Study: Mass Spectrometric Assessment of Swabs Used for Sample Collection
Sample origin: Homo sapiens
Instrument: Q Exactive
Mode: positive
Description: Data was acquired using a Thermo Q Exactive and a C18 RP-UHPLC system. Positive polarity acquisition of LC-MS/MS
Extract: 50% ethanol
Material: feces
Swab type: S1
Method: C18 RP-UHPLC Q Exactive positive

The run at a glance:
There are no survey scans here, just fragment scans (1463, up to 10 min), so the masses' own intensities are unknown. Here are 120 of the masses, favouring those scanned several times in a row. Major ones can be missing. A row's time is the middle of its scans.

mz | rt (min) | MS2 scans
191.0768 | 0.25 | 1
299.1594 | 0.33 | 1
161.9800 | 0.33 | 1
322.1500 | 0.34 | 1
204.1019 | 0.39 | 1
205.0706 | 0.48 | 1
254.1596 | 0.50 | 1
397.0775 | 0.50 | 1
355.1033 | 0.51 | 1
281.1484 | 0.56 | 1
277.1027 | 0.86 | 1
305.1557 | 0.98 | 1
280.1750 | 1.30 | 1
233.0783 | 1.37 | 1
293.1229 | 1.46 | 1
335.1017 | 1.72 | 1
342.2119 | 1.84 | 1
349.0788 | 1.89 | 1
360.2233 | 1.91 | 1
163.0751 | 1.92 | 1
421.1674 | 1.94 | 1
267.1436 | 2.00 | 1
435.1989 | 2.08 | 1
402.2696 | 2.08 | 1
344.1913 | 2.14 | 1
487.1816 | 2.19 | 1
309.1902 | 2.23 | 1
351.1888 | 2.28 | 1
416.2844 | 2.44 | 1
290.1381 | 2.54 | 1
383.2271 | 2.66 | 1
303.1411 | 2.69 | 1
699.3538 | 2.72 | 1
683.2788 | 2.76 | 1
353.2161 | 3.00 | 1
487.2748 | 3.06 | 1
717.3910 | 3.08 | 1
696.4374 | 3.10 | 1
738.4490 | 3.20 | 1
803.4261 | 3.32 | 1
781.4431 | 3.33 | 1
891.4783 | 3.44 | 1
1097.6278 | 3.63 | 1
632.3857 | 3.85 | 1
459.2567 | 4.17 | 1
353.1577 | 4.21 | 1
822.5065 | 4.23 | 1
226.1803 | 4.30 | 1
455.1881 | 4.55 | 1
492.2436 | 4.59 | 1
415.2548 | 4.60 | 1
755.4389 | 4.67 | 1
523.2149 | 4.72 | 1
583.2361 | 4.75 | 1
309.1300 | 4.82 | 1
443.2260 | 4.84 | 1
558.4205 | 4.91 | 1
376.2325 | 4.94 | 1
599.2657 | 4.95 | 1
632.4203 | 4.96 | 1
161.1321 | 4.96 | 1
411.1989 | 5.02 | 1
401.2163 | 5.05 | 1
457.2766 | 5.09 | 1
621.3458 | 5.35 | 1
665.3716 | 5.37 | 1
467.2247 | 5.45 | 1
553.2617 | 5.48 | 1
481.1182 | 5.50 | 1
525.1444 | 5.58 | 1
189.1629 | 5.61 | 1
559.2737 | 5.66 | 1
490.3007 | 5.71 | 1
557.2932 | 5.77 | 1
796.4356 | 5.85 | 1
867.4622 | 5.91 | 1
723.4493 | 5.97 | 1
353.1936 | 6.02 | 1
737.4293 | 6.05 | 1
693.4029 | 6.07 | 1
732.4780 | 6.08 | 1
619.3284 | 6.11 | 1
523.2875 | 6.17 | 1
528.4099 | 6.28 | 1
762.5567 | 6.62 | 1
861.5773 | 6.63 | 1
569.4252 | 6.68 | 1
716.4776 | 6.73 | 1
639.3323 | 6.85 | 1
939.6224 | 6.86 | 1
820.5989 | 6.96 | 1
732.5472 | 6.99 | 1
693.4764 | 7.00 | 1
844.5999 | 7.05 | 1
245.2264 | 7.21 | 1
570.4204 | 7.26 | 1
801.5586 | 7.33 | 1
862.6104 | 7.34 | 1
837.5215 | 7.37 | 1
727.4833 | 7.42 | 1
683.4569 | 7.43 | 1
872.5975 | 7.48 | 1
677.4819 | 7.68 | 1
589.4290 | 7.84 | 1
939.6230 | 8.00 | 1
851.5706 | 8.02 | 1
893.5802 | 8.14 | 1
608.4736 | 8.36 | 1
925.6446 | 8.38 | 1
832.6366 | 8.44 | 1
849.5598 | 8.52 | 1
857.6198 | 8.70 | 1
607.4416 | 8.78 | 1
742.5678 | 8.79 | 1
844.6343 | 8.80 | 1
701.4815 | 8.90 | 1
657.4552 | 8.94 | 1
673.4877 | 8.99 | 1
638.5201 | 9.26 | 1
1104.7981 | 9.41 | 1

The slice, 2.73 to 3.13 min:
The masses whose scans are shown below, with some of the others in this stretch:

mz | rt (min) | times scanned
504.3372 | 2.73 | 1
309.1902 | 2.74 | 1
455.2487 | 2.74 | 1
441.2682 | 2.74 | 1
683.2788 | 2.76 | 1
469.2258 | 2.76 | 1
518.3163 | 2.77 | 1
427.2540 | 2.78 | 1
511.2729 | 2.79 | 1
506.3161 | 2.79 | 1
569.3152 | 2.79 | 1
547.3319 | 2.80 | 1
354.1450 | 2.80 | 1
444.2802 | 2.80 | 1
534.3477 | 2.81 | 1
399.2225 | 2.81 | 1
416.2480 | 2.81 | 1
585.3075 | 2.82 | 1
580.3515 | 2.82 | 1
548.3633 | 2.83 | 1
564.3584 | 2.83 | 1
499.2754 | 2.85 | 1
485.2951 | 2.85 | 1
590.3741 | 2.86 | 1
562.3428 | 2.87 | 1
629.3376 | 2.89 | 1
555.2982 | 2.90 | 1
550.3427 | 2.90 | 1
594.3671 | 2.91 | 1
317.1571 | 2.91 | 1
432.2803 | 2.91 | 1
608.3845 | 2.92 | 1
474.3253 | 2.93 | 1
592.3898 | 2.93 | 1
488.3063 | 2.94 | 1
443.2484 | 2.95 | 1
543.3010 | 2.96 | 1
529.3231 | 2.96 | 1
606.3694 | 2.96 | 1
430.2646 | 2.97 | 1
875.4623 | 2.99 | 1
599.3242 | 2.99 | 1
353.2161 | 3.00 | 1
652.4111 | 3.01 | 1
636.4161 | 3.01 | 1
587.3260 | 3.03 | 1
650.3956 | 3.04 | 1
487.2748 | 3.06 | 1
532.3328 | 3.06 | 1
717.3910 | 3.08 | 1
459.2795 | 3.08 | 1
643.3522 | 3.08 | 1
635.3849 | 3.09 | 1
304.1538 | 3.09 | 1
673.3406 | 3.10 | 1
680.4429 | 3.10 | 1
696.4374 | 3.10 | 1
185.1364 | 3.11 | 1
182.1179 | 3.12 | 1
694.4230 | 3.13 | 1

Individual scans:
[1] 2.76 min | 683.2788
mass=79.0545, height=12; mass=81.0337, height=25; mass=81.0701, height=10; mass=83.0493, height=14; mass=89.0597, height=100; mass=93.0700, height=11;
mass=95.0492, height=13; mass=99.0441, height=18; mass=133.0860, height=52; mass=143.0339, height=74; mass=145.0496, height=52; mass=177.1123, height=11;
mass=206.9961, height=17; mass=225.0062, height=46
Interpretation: By mass alone: 145.0496 C6H9O4+, 99.0441 C5H7O2+, 95.0492 C6H7O+, 93.0700 C7H9+, 89.0597 C4H9O2+, 83.0493 C5H7O+, 81.0701 C6H9+, 81.0337 C5H5O+, 79.0545 C6H7+. Commonly read as 89.0597 (polyethylene glycol unit), though other structures fit. No formula scored well. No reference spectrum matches.

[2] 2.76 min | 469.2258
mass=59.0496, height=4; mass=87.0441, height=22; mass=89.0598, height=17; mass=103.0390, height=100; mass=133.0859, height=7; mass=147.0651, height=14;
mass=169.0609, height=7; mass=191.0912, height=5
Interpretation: Composition C20H37O12+; not identified further. Confidence 0.94.
Assigned peaks:
m/z 191.0912 C8H15O5+
m/z 147.0651 C6H11O4+
m/z 103.0390 C4H7O3+
m/z 89.0598 C4H9O2+
m/z 87.0441 C4H7O2+
m/z 59.0496 C3H7O+

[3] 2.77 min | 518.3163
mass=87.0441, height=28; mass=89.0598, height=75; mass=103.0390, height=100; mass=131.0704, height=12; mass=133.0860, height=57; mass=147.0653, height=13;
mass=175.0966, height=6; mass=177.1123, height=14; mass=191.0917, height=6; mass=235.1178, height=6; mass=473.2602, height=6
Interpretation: C22H48NO12+; most likely C22H44O12 as [M+NH4]+. No structure assigned. Confidence 0.94.
Assigned peaks:
m/z 473.2602 C20H41O12+
m/z 235.1178 C10H19O6+
m/z 191.0917 C8H15O5+
m/z 175.0966 C8H15O4+
m/z 147.0653 C6H11O4+
m/z 131.0704 C6H11O3+
m/z 103.0390 C4H7O3+
m/z 89.0598 C4H9O2+
m/z 87.0441 C4H7O2+
Ranked candidates for C22H44O12 [M+NH4]+:
CCOC(=O)COCCOCCOCCOCCOCCOCCOCCOCCOCCO (in silico): 20%
COC(=O)CCOCCOCCOCCOCCOCCOCCOCCOCCOCCO: 3%
something else: 77%

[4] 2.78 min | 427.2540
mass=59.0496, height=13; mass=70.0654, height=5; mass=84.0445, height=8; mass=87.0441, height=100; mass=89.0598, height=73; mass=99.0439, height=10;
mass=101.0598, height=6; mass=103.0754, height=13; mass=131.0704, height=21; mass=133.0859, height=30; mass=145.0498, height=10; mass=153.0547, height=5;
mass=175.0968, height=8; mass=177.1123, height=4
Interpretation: C19H39O10+; most likely C19H38O10 as [M+H]+. No structure assigned. Confidence 0.86.
Assigned peaks:
m/z 175.0968 C8H15O4+
m/z 153.0547 C8H9O3+
m/z 145.0498 C6H9O4+
m/z 131.0704 C6H11O3+
m/z 103.0754 C5H11O2+
m/z 101.0598 C5H9O2+
m/z 99.0439 C5H7O2+
m/z 89.0598 C4H9O2+
m/z 87.0441 C4H7O2+
m/z 59.0496 C3H7O+
Ranked candidates for C19H38O10 [M+H]+:
COCCOCCOCCOCCOCCOCCOCCOCCC(=O)OC: 30%
CCOC(=O)CCOCCOCCOCCOCCOCCOCCOCCO: 3%
something else: 67%

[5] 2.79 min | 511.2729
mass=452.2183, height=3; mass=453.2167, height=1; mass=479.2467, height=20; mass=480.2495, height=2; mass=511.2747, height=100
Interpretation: C21H44NaO12+; most likely C21H44O12 as [M+Na]+. No structure assigned. This ion alone may not settle the call. Confidence 0.79.
Assigned peaks:
m/z 511.2747 precursor
m/z 479.2467 C20H40NaO11+

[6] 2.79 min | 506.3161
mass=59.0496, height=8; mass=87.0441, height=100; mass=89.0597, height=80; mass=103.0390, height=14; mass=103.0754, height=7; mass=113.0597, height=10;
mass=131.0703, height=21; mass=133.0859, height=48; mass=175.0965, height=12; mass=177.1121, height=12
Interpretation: Appears at about the same time as scan 5, and together they fit one molecule, C21H44O12, as [M+Na]+ there and [M+NH4]+ here. The ion is then C21H48NO12+.
Assigned peaks:
m/z 175.0965 C8H15O4+
m/z 131.0703 C6H11O3+
m/z 113.0597 C6H9O2+
m/z 103.0754 C5H11O2+
m/z 103.0390 C4H7O3+
m/z 89.0597 C4H9O2+
m/z 87.0441 C4H7O2+
m/z 59.0496 C3H7O+
Ranked candidates for C21H44O12 [M+NH4]+:
OCCOCCOCC(COCCOCCO)(COCCOCCO)COCCOCCO: 10%
COC(O)COCCOCCOCCOCCOCCOCCOCCOCCOCCO: 5%
something else: 85%

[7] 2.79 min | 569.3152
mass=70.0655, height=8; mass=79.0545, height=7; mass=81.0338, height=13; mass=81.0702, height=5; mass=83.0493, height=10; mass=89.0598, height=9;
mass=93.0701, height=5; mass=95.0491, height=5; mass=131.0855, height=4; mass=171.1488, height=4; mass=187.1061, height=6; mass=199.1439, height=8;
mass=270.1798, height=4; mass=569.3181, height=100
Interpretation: By mass alone: 131.0855 C10H11+, 95.0491 C6H7O+, 93.0701 C7H9+, 89.0598 C4H9O2+, 83.0493 C5H7O+, 81.0702 C6H9+, 81.0338 C5H5O+, 79.0545 C6H7+, 70.0655 C4H8N+. Commonly read as 89.0598 (polyethylene glycol unit), 70.0655 (proline immonium), though other structures fit. No formula scored well. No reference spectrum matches.

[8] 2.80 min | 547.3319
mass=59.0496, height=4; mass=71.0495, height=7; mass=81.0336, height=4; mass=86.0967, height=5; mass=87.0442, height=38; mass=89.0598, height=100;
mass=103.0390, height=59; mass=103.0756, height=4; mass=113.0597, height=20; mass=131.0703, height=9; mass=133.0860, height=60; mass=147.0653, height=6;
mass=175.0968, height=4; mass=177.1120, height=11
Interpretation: [M+H]+ of C24H50O13, probably dodecaethylene glycol, OCCOCCOCCOCCOCCOCCOCCOCCOCCOCCOCCOCCO. Confidence 0.86.
Assigned peaks:
m/z 175.0968 C8H15O4+
m/z 147.0653 C6H11O4+
m/z 131.0703 C6H11O3+
m/z 113.0597 C6H9O2+
m/z 103.0756 C5H11O2+
m/z 103.0390 C4H7O3+
m/z 89.0598 C4H9O2+ (*CCOCCO)
m/z 87.0442 C4H7O2+
m/z 81.0336 C5H5O+
m/z 71.0495 C4H7O+
m/z 59.0496 C3H7O+
Ranked candidates for C24H50O13 [M+H]+:
dodecaethylene glycol, OCCOCCOCCOCCOCCOCCOCCOCCOCCOCCOCCOCCO: 86%
something else: 14%

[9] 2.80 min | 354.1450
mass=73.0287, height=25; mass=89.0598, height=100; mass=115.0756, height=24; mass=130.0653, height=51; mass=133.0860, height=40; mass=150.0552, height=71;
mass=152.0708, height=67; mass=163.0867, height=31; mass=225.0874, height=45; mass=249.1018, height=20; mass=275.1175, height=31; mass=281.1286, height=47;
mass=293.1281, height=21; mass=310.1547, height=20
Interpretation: C19H20N3O4+; most likely C19H19N3O4 as [M+H]+. No structure assigned. Confidence 0.77.
Assigned peaks:
m/z 310.1547 C18H20N3O2+
m/z 293.1281 C18H17N2O2+
m/z 281.1286 C17H17N2O2+
m/z 275.1175 C18H15N2O+
m/z 249.1018 C16H13N2O+
m/z 225.0874 C10H13N2O4+
m/z 163.0867 C9H11N2O+
m/z 152.0708 C8H10NO2+
m/z 150.0552 C8H8NO2+
m/z 130.0653 C9H8N+
m/z 115.0756 C6H11O2+
m/z 73.0287 C3H5O2+
Ranked candidates for C19H19N3O4 [M+H]+:
Cc1ncc(CO)c(C2NC(C(=O)O)Cc3c2[nH]c2ccccc32)c1O: 43%
Cc1ncc(CO)c(C=NC(Cc2c[nH]c3ccccc23)C(=O)O)c1O: 6%
O=C(O)C1=CC(=CC=NC(Cc2c[nH]c3ccccc23)C(=O)O)CCN1: 6%
something else: 45%

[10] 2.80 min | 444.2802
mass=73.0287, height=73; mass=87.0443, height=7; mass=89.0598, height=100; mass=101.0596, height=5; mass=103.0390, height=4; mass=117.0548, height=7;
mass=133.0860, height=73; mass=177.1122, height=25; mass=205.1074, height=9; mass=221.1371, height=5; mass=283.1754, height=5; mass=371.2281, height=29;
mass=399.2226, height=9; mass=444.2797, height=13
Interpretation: Comes out with scan 4, and the two masses fit one molecule, C19H38O10, as [M+H]+ there and [M+NH4]+ here. That would make the ion C19H42NO10+.
Assigned peaks:
m/z 444.2797 precursor
m/z 399.2226 C17H35O10+
m/z 371.2281 C16H35O9+
m/z 283.1754 C12H27O7+
m/z 205.1074 C9H17O5+
m/z 117.0548 C5H9O3+
m/z 103.0390 C4H7O3+
m/z 101.0596 C5H9O2+
m/z 89.0598 C4H9O2+
m/z 87.0443 C4H7O2+
m/z 73.0287 C3H5O2+
Ranked candidates for C19H38O10 [M+NH4]+:
CCOC(=O)CCOCCOCCOCCOCCOCCOCCOCCO: 45%
something else: 55%

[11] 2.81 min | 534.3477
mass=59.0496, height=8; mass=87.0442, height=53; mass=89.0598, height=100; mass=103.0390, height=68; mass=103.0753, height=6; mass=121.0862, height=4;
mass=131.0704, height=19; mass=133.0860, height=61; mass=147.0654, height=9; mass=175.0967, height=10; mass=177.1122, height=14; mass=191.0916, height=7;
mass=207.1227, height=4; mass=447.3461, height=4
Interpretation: C23H52NO12+; most likely C23H48O12 as [M+NH4]+. No structure assigned. Confidence 0.93.
Assigned peaks:
m/z 207.1227 C9H19O5+
m/z 191.0916 C8H15O5+
m/z 175.0967 C8H15O4+
m/z 147.0654 C6H11O4+
m/z 131.0704 C6H11O3+
m/z 121.0862 C5H13O3+
m/z 103.0753 C5H11O2+
m/z 103.0390 C4H7O3+
m/z 89.0598 C4H9O2+
m/z 87.0442 C4H7O2+
m/z 59.0496 C3H7O+
Ranked candidates for C23H48O12 [M+NH4]+:
COCCOCCOCCOCCOCCOCCOCCOCCOCCOCCOCCO: 43%
CC(O)COCCOCCOCCOCCOCCOCCOCCOCCOCCOCCO: 4%
something else: 53%

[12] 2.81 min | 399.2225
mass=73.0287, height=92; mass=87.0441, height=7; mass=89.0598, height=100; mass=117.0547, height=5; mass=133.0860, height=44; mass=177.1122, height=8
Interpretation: C17H35O10+; most likely C17H34O10 as [M+H]+. No structure assigned. Confidence 0.93.
Assigned peaks:
m/z 117.0547 C5H9O3+
m/z 89.0598 C4H9O2+
m/z 87.0441 C4H7O2+
m/z 73.0287 C3H5O2+
Ranked candidates for C17H34O10 [M+H]+:
O=COCCOCCOCCOCCOCCOCCOCCOCCO (in silico): 17%
O=C(O)CCOCCOCCOCCOCCOCCOCCOCCO: 15%
something else: 68%

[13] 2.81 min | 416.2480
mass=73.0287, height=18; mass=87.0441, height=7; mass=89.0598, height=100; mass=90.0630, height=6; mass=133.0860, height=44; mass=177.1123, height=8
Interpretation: Appears at about the same time as scan 12, and the two masses fit one molecule, C17H34O10, as [M+H]+ there and [M+NH4]+ here. The ion is then C17H38NO10+.
Assigned peaks:
m/z 89.0598 C4H9O2+
m/z 87.0441 C4H7O2+
m/z 73.0287 C3H5O2+
Ranked candidates for C17H34O10 [M+NH4]+:
O=COCCOCCOCCOCCOCCOCCOCCOCCO (in silico): 21%
something else: 79%

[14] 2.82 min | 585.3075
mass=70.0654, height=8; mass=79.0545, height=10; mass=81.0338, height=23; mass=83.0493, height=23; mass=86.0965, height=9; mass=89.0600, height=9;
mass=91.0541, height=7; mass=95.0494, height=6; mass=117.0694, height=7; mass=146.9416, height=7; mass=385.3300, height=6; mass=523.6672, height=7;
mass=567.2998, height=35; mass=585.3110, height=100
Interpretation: By mass alone: 117.0694 C9H9+, 95.0494 C6H7O+, 91.0541 C7H7+, 89.0600 C4H9O2+, 86.0965 C5H12N+, 83.0493 C5H7O+, 81.0338 C5H5O+, 79.0545 C6H7+, 70.0654 C4H8N+. Commonly read as 91.0541 (benzyl or tropylium), 89.0600 (polyethylene glycol unit), 86.0965 (leucine or isoleucine immonium), though other structures fit. Formula candidates: C37H42N2NaO3+ 0.13. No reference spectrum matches.

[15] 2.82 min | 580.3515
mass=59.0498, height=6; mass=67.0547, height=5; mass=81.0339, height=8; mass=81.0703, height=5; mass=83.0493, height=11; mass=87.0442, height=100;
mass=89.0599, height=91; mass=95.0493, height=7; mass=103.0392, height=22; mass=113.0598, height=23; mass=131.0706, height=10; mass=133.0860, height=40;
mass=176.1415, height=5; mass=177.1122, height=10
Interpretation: Ion formula probably C24H54NO14+. Confidence 0.66.
Assigned peaks:
m/z 131.0706 C6H11O3+
m/z 113.0598 C6H9O2+
m/z 103.0392 C4H7O3+
m/z 95.0493 C6H7O+
m/z 89.0599 C4H9O2+
m/z 87.0442 C4H7O2+
m/z 83.0493 C5H7O+
m/z 81.0703 C6H9+
m/z 81.0339 C5H5O+
m/z 67.0547 C5H7+
m/z 59.0498 C3H7O+
Ranked candidates for C24H50O14 [M+NH4]+:
OCCOCCOCCOCCOCCOCCOCCOCCOCCOCCOCCOCCOO: 20%
OCCOCCOCCOCCOCCOCCOOCCOCCOCCOCCOCCOCCO: 4%
something else: 76%

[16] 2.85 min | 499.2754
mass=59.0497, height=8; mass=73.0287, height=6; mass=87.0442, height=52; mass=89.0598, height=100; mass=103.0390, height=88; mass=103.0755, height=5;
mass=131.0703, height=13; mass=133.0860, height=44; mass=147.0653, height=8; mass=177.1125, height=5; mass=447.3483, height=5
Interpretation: C22H43O12+; most likely C22H42O12 as [M+H]+. No structure assigned. Confidence 0.84.
Assigned peaks:
m/z 147.0653 C6H11O4+
m/z 131.0703 C6H11O3+
m/z 103.0755 C5H11O2+
m/z 103.0390 C4H7O3+
m/z 89.0598 C4H9O2+
m/z 87.0442 C4H7O2+
m/z 73.0287 C3H5O2+
m/z 59.0497 C3H7O+
Ranked candidates for C22H42O12 [M+H]+:
O=C1COCCOCCOCCOCCOCCOCCOCCOCCOCCOCCO1 (in silico): 15%
CC(C)(C)OC(=O)COCCOCCOCCOCCOCCOCCOCCOCC(=O)O: 7%
something else: 78%

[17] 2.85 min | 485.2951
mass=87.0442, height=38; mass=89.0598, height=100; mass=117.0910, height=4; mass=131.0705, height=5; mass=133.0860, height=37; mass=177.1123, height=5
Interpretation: Composition C22H45O11+; not identified further. Confidence 0.97.
Assigned peaks:
m/z 131.0705 C6H11O3+
m/z 117.0910 C6H13O2+
m/z 89.0598 C4H9O2+
m/z 87.0442 C4H7O2+

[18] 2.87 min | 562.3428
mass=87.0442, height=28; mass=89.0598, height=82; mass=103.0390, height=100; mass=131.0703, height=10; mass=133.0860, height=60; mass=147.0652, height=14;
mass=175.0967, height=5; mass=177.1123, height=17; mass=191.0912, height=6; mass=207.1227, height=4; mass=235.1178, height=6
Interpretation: C24H52NO13+; most likely C24H48O13 as [M+NH4]+. No structure assigned. Confidence 0.99.
Assigned peaks:
m/z 235.1178 C10H19O6+
m/z 207.1227 C9H19O5+
m/z 191.0912 C8H15O5+
m/z 175.0967 C8H15O4+
m/z 147.0652 C6H11O4+
m/z 131.0703 C6H11O3+
m/z 103.0390 C4H7O3+
m/z 89.0598 C4H9O2+
m/z 87.0442 C4H7O2+
Ranked candidates for C24H48O13 [M+NH4]+:
CCOC(=O)COCCOCCOCCOCCOCCOCCOCCOCCOCCOCCO (in silico): 19%
COC(=O)CCOCCOCCOCCOCCOCCOCCOCCOCCOCCOCCO: 3%
something else: 78%

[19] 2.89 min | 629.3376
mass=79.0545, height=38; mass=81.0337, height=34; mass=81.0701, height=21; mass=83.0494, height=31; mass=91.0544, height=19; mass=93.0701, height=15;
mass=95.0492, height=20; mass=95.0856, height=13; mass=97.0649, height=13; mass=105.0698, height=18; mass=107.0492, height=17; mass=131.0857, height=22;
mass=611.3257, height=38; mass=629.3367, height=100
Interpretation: Best formula C28H52O15 as [M+H]+; not identified further.
Assigned peaks:
m/z 629.3367 precursor
m/z 611.3257 C28H51O14+
m/z 131.0857 C10H11+
m/z 107.0492 C7H7O+
m/z 105.0698 C8H9+
m/z 97.0649 C6H9O+
m/z 95.0856 C7H11+
m/z 95.0492 C6H7O+
m/z 93.0701 C7H9+
m/z 91.0544 C7H7+
m/z 83.0494 C5H7O+
m/z 81.0701 C6H9+
m/z 81.0337 C5H5O+
m/z 79.0545 C6H7+

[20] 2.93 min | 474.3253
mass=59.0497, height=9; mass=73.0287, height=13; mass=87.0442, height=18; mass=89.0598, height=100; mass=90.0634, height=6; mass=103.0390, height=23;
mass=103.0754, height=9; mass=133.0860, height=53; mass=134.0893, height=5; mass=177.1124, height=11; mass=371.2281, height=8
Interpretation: C21H48NO10+; most likely C21H44O10 as [M+NH4]+. No structure assigned. Confidence 0.91.
Assigned peaks:
m/z 371.2281 C16H35O9+
m/z 103.0754 C5H11O2+
m/z 103.0390 C4H7O3+
m/z 89.0598 C4H9O2+
m/z 87.0442 C4H7O2+
m/z 73.0287 C3H5O2+
m/z 59.0497 C3H7O+
Ranked candidates for C21H44O10 [M+NH4]+:
CCCOCCOCCOCCOCCOCCOCCOCCOCCOCCO: 10%
CC(O)COC(C)COC(C)COCCOCCOCCOCCOCCOCCO (in silico): 8%
CC(CO)OCC(C)OCC(C)OCCOCCOCCOCCOCCOCCO (in silico): 7%
CC(C)OCCOCCOCCOCCOCCOCCOCCOCCOCCO: 3%
something else: 72%

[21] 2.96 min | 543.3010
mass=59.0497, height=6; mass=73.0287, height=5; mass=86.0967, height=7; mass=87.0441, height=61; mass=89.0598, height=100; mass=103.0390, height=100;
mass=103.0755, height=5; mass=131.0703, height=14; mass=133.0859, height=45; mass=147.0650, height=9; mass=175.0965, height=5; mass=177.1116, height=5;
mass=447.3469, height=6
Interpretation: Composition C24H47O13+; not identified further. Confidence 0.97.
Assigned peaks:
m/z 175.0965 C8H15O4+
m/z 147.0650 C6H11O4+
m/z 131.0703 C6H11O3+
m/z 103.0755 C5H11O2+
m/z 103.0390 C4H7O3+
m/z 89.0598 C4H9O2+
m/z 87.0441 C4H7O2+
m/z 73.0287 C3H5O2+
m/z 59.0497 C3H7O+
Ranked candidates for C24H46O13 [M+H]+:
CC(C)(C)OC(=O)COCCOCCOCCOCCOCCOCCOCCOCCOCC(=O)O: 14%
something else: 86%

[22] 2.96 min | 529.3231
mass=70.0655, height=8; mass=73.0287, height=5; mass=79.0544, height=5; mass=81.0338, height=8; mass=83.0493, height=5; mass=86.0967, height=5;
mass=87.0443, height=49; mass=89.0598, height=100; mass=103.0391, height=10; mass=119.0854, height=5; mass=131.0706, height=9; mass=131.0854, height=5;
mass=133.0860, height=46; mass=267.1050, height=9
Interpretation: Composition C24H49O12+; not identified further. Confidence 0.98.
Assigned peaks:
m/z 131.0854 C10H11+
m/z 131.0706 C6H11O3+
m/z 119.0854 C9H11+
m/z 103.0391 C4H7O3+
m/z 89.0598 C4H9O2+
m/z 87.0443 C4H7O2+
m/z 83.0493 C5H7O+
m/z 81.0338 C5H5O+
m/z 79.0544 C6H7+
m/z 73.0287 C3H5O2+
Ranked candidates:
dodecaethylene glycol, OCCOCCOCCOCCOCCOCCOCCOCCOCCOCCOCCOCCO as [M+H-H2O]+: 25%
C=COCCOCCOCCOCCOCCOCCOCCOCCOCCOCCOCCO as [M+H]+: 23%
CCOCCOCCOCCOCCOCCOCCOCCOCCOCCOCCC(=O)OC as [M+H]+: 9%
18-Crown-6, C1COCCOCCOCCOCCOCCO1 as [2M+H]+: 4%
C1COCCOCCOCCOCCOCCOCCOCCOCCOCCOCCOCCO1 as [M+H]+: 3%
something else: 36%

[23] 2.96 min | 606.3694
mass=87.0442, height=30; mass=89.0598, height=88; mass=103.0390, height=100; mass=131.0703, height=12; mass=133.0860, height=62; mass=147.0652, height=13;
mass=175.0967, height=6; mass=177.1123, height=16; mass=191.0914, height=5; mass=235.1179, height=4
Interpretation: C26H56NO14+; most likely C26H52O14 as [M+NH4]+. No structure assigned. Confidence 0.99.
Assigned peaks:
m/z 235.1179 C10H19O6+
m/z 191.0914 C8H15O5+
m/z 175.0967 C8H15O4+
m/z 147.0652 C6H11O4+
m/z 131.0703 C6H11O3+
m/z 103.0390 C4H7O3+
m/z 89.0598 C4H9O2+
m/z 87.0442 C4H7O2+
Ranked candidates for C26H52O14 [M+NH4]+:
CCOC(=O)COCCOCCOCCOCCOCCOCCOCCOCCOCCOCCOCCO (in silico): 11%
COC(=O)CCOCCOCCOCCOCCOCCOCCOCCOCCOCCOCCOCCO: 6%
something else: 83%

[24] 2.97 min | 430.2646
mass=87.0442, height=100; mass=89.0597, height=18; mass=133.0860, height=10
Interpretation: C18H40NO10+; most likely C18H36O10 as [M+NH4]+. No structure assigned. Confidence 1.00.
Assigned peaks:
m/z 89.0597 C4H9O2+
m/z 87.0442 C4H7O2+
Ranked candidates for C18H36O10 [M+NH4]+:
CC(=O)OCCOCCOCCOCCOCCOCCOCCOCCO (in silico): 19%
OCCOCCOCCOC=COCCOCCOCCOCCOCCO: 4%
something else: 77%

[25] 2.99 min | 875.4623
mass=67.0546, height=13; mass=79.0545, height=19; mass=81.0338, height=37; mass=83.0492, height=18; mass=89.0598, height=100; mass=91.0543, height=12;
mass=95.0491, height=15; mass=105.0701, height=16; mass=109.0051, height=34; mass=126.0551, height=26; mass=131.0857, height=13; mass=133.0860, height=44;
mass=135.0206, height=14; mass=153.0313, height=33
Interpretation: By mass alone: 131.0857 C10H11+, 126.0551 C6H8NO2+, 105.0701 C8H9+, 95.0491 C6H7O+, 91.0543 C7H7+, 89.0598 C4H9O2+, 83.0492 C5H7O+, 81.0338 C5H5O+, 79.0545 C6H7+, 67.0546 C5H7+. Commonly read as 89.0598 (polyethylene glycol unit), though other structures fit. No formula scored well. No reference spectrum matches.

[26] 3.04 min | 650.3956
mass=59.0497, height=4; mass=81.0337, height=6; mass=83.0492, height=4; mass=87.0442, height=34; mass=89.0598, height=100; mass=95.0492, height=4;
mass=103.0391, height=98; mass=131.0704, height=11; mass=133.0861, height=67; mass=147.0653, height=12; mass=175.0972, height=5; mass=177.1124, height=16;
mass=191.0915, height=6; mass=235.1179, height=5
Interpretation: C28H60NO15+; most likely C28H56O15 as [M+NH4]+. No structure assigned. Confidence 0.98. Class: Carboxylic acids and derivatives.
Assigned peaks:
m/z 235.1179 C10H19O6+
m/z 191.0915 C8H15O5+
m/z 175.0972 C8H15O4+
m/z 147.0653 C6H11O4+
m/z 131.0704 C6H11O3+
m/z 103.0391 C4H7O3+
m/z 95.0492 C6H7O+
m/z 89.0598 C4H9O2+
m/z 87.0442 C4H7O2+
m/z 83.0492 C5H7O+
m/z 81.0337 C5H5O+
m/z 59.0497 C3H7O+
Ranked candidates for C28H56O15 [M+NH4]+:
CCOC(=O)COCCOCCOCCOCCOCCOCCOCCOCCOCCOCCOCCOCCO (in silico): 6%
COC(=O)CCOCCOCCOCCOCCOCCOCCOCCOCCOCCOCCOCCOCCO: 4%
something else: 90%

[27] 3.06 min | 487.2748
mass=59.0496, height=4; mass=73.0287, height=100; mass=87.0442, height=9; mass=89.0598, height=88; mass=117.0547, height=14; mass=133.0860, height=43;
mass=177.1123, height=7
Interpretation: Ion formula probably C21H43O12+. Confidence 0.54.
Assigned peaks:
m/z 117.0547 C5H9O3+
m/z 89.0598 C4H9O2+
m/z 87.0442 C4H7O2+
m/z 73.0287 C3H5O2+
m/z 59.0496 C3H7O+
Ranked candidates for C21H42O12 [M+H]+:
O=COCCOCCOCCOCCOCCOCCOCCOCCOCCOCCO (in silico): 14%
something else: 86%

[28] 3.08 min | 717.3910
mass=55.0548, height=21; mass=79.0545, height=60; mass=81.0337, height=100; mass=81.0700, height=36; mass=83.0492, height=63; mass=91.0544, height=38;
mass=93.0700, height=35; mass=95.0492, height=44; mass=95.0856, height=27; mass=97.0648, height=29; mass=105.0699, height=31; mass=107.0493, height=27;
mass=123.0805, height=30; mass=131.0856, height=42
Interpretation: By mass alone: 131.0856 C10H11+, 123.0805 C8H11O+, 107.0493 C7H7O+, 105.0699 C8H9+, 97.0648 C6H9O+, 95.0856 C7H11+, 95.0492 C6H7O+, 93.0700 C7H9+, 91.0544 C7H7+, 83.0492 C5H7O+, 81.0700 C6H9+, 81.0337 C5H5O+, 79.0545 C6H7+, 55.0548 C4H7+. Commonly read as 91.0544 (benzyl or tropylium), though other structures fit. Formula candidates: C33H57N4O13+ 0.38. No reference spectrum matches.

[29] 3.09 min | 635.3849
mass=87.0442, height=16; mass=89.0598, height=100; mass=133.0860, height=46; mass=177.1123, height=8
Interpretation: Likely HO-PEG14-OH, OCCOCCOCCOCCOCCOCCOCCOCCOCCOCCOCCOCCOCCOCCO or a close isomer (C28H58O15, [M+H]+). Confidence 0.81. Class: Organooxygen compounds.
Assigned peaks:
m/z 89.0598 C4H9O2+
m/z 87.0442 C4H7O2+
Ranked candidates for C28H58O15 [M+H]+:
HO-PEG14-OH, OCCOCCOCCOCCOCCOCCOCCOCCOCCOCCOCCOCCOCCOCCO: 42%
something else: 58%

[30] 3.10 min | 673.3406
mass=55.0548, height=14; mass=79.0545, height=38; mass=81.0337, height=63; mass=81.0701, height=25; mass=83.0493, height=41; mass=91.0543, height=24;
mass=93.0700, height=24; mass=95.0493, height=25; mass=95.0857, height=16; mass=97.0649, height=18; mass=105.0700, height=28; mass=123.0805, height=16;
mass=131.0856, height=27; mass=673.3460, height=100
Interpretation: Elutes with scan 29, and together they fit one molecule, C28H58O15, as [M+H]+ there and [M+K]+ here. From this scan alone: By mass alone: 131.0856 C10H11+, 123.0805 C8H11O+, 105.0700 C8H9+, 97.0649 C6H9O+, 95.0857 C7H11+, 95.0493 C6H7O+, 93.0700 C7H9+, 91.0543 C7H7+, 83.0493 C5H7O+, 81.0701 C6H9+, 81.0337 C5H5O+, 79.0545 C6H7+, 55.0548 C4H7+. Commonly read as 91.0543 (benzyl or tropylium), though other structures fit. Formula candidates: C33H53O14+ 0.21; C31H54NaO14+ 0.09. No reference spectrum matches.

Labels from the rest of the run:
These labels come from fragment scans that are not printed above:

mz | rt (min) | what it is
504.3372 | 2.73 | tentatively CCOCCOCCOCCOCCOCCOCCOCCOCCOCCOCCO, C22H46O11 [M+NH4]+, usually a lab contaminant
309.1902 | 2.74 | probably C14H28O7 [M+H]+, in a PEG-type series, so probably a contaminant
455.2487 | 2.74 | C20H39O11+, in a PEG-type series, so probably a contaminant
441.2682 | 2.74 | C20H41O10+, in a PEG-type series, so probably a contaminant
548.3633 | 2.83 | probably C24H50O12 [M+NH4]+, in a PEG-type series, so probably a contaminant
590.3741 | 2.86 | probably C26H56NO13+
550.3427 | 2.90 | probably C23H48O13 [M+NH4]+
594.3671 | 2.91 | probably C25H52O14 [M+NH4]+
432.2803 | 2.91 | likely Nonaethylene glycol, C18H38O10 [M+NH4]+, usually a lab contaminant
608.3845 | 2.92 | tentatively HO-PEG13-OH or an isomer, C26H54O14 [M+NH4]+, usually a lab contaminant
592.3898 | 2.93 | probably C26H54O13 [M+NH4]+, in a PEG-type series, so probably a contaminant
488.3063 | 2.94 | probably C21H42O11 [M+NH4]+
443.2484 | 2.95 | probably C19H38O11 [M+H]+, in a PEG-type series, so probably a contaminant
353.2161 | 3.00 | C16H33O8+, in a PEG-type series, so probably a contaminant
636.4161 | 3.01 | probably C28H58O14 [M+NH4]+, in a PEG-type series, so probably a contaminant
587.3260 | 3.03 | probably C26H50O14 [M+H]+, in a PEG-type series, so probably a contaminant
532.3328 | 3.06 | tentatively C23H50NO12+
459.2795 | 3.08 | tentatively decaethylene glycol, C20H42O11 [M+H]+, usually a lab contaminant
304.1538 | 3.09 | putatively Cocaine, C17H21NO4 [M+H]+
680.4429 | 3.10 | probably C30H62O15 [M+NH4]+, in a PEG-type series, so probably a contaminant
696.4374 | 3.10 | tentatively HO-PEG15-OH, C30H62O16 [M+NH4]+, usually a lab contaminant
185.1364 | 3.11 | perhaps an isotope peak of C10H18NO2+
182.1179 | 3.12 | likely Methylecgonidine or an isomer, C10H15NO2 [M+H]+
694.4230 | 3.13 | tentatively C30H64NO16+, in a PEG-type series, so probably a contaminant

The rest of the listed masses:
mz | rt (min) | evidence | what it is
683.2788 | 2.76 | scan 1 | no label
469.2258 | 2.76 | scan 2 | C20H37O12+
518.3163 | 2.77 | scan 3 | probably C22H44O12 [M+NH4]+, in a PEG-type series, so probably a contaminant
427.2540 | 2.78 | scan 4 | probably C19H38O10 [M+H]+, in a PEG-type series, so probably a contaminant
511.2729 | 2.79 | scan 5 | probably C21H44O12 [M+Na]+
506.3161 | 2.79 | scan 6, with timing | probably [M+NH4]+ of the molecule that gives 511.2729 (C21H44O12)
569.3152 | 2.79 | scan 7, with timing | probably [M+Na]+ of the molecule that gives 547.3319 (likely dodecaethylene glycol), usually a lab contaminant
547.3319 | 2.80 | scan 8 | likely dodecaethylene glycol, C24H50O13 [M+H]+, usually a lab contaminant
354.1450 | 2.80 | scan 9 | probably C19H19N3O4 [M+H]+
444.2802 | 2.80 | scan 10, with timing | probably [M+NH4]+ of the molecule that gives 427.2540 (C19H38O10), in a PEG-type series, so probably a contaminant
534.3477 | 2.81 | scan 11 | probably C23H48O12 [M+NH4]+
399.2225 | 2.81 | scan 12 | probably C17H34O10 [M+H]+, in a PEG-type series, so probably a contaminant
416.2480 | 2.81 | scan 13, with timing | probably [M+NH4]+ of the molecule that gives 399.2225 (C17H34O10), in a PEG-type series, so probably a contaminant
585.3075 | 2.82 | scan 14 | no label
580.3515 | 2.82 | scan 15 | tentatively C24H54NO14+
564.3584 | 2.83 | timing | probably [M+NH4]+ of the molecule that gives 547.3319 (likely dodecaethylene glycol), usually a lab contaminant
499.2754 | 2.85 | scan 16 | probably C22H42O12 [M+H]+, in a PEG-type series, so probably a contaminant
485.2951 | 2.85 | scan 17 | C22H45O11+, in a PEG-type series, so probably a contaminant
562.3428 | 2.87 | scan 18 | probably C24H48O13 [M+NH4]+, in a PEG-type series, so probably a contaminant
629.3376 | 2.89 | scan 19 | probably C28H52O15 [M+H]+
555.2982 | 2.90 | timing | probably [M+Na]+ of the molecule that gives 550.3427 (C23H48O13)
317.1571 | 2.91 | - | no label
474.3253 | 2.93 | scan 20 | probably C21H44O10 [M+NH4]+
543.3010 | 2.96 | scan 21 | C24H47O13+, in a PEG-type series, so probably a contaminant
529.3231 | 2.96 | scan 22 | C24H49O12+, in a PEG-type series, so probably a contaminant
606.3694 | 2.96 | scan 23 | probably C26H52O14 [M+NH4]+, in a PEG-type series, so probably a contaminant
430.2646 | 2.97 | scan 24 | probably C18H36O10 [M+NH4]+, in a PEG-type series, so probably a contaminant
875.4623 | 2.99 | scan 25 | no label
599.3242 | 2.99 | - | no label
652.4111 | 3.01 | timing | probably [M+NH4]+ of the molecule that gives 635.3849 (likely HO-PEG14-OH or an isomer), usually a lab contaminant
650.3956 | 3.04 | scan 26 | probably C28H56O15 [M+NH4]+, in a PEG-type series, so probably a contaminant
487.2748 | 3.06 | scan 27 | tentatively C21H43O12+, in a PEG-type series, so probably a contaminant
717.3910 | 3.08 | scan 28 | no label
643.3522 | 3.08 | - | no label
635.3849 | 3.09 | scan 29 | likely HO-PEG14-OH or an isomer, C28H58O15 [M+H]+, usually a lab contaminant
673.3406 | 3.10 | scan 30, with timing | probably [M+K]+ of the molecule that gives 635.3849 (likely HO-PEG14-OH or an isomer), usually a lab contaminant

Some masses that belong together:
- At 2.78 min, 2 masses probably come from one molecule, C19H38O10, in a PEG-type series, so probably a contaminant: 427.2540 [M+H]+ and 444.2802 [M+NH4]+.
- At 2.79 min, 2 masses probably come from one molecule, C21H44O12: 511.2729 [M+Na]+ and 506.3161 [M+NH4]+.
- At 2.80 min, 3 masses probably come from one molecule, likely dodecaethylene glycol (C24H50O13), usually a lab contaminant: 547.3319 [M+H]+, 569.3152 [M+Na]+ and 564.3584 [M+NH4]+.
- At 2.81 min, 2 masses probably come from one molecule, C17H34O10, in a PEG-type series, so probably a contaminant: 399.2225 [M+H]+ and 416.2480 [M+NH4]+.
- At 2.90 min, 2 masses probably come from one molecule, C23H48O13: 550.3427 [M+NH4]+ and 555.2982 [M+Na]+.
- At 3.09 min, 3 masses probably come from one molecule, likely HO-PEG14-OH or an isomer (C28H58O15), usually a lab contaminant: 635.3849 [M+H]+, 652.4111 [M+NH4]+ and 673.3406 [M+K]+.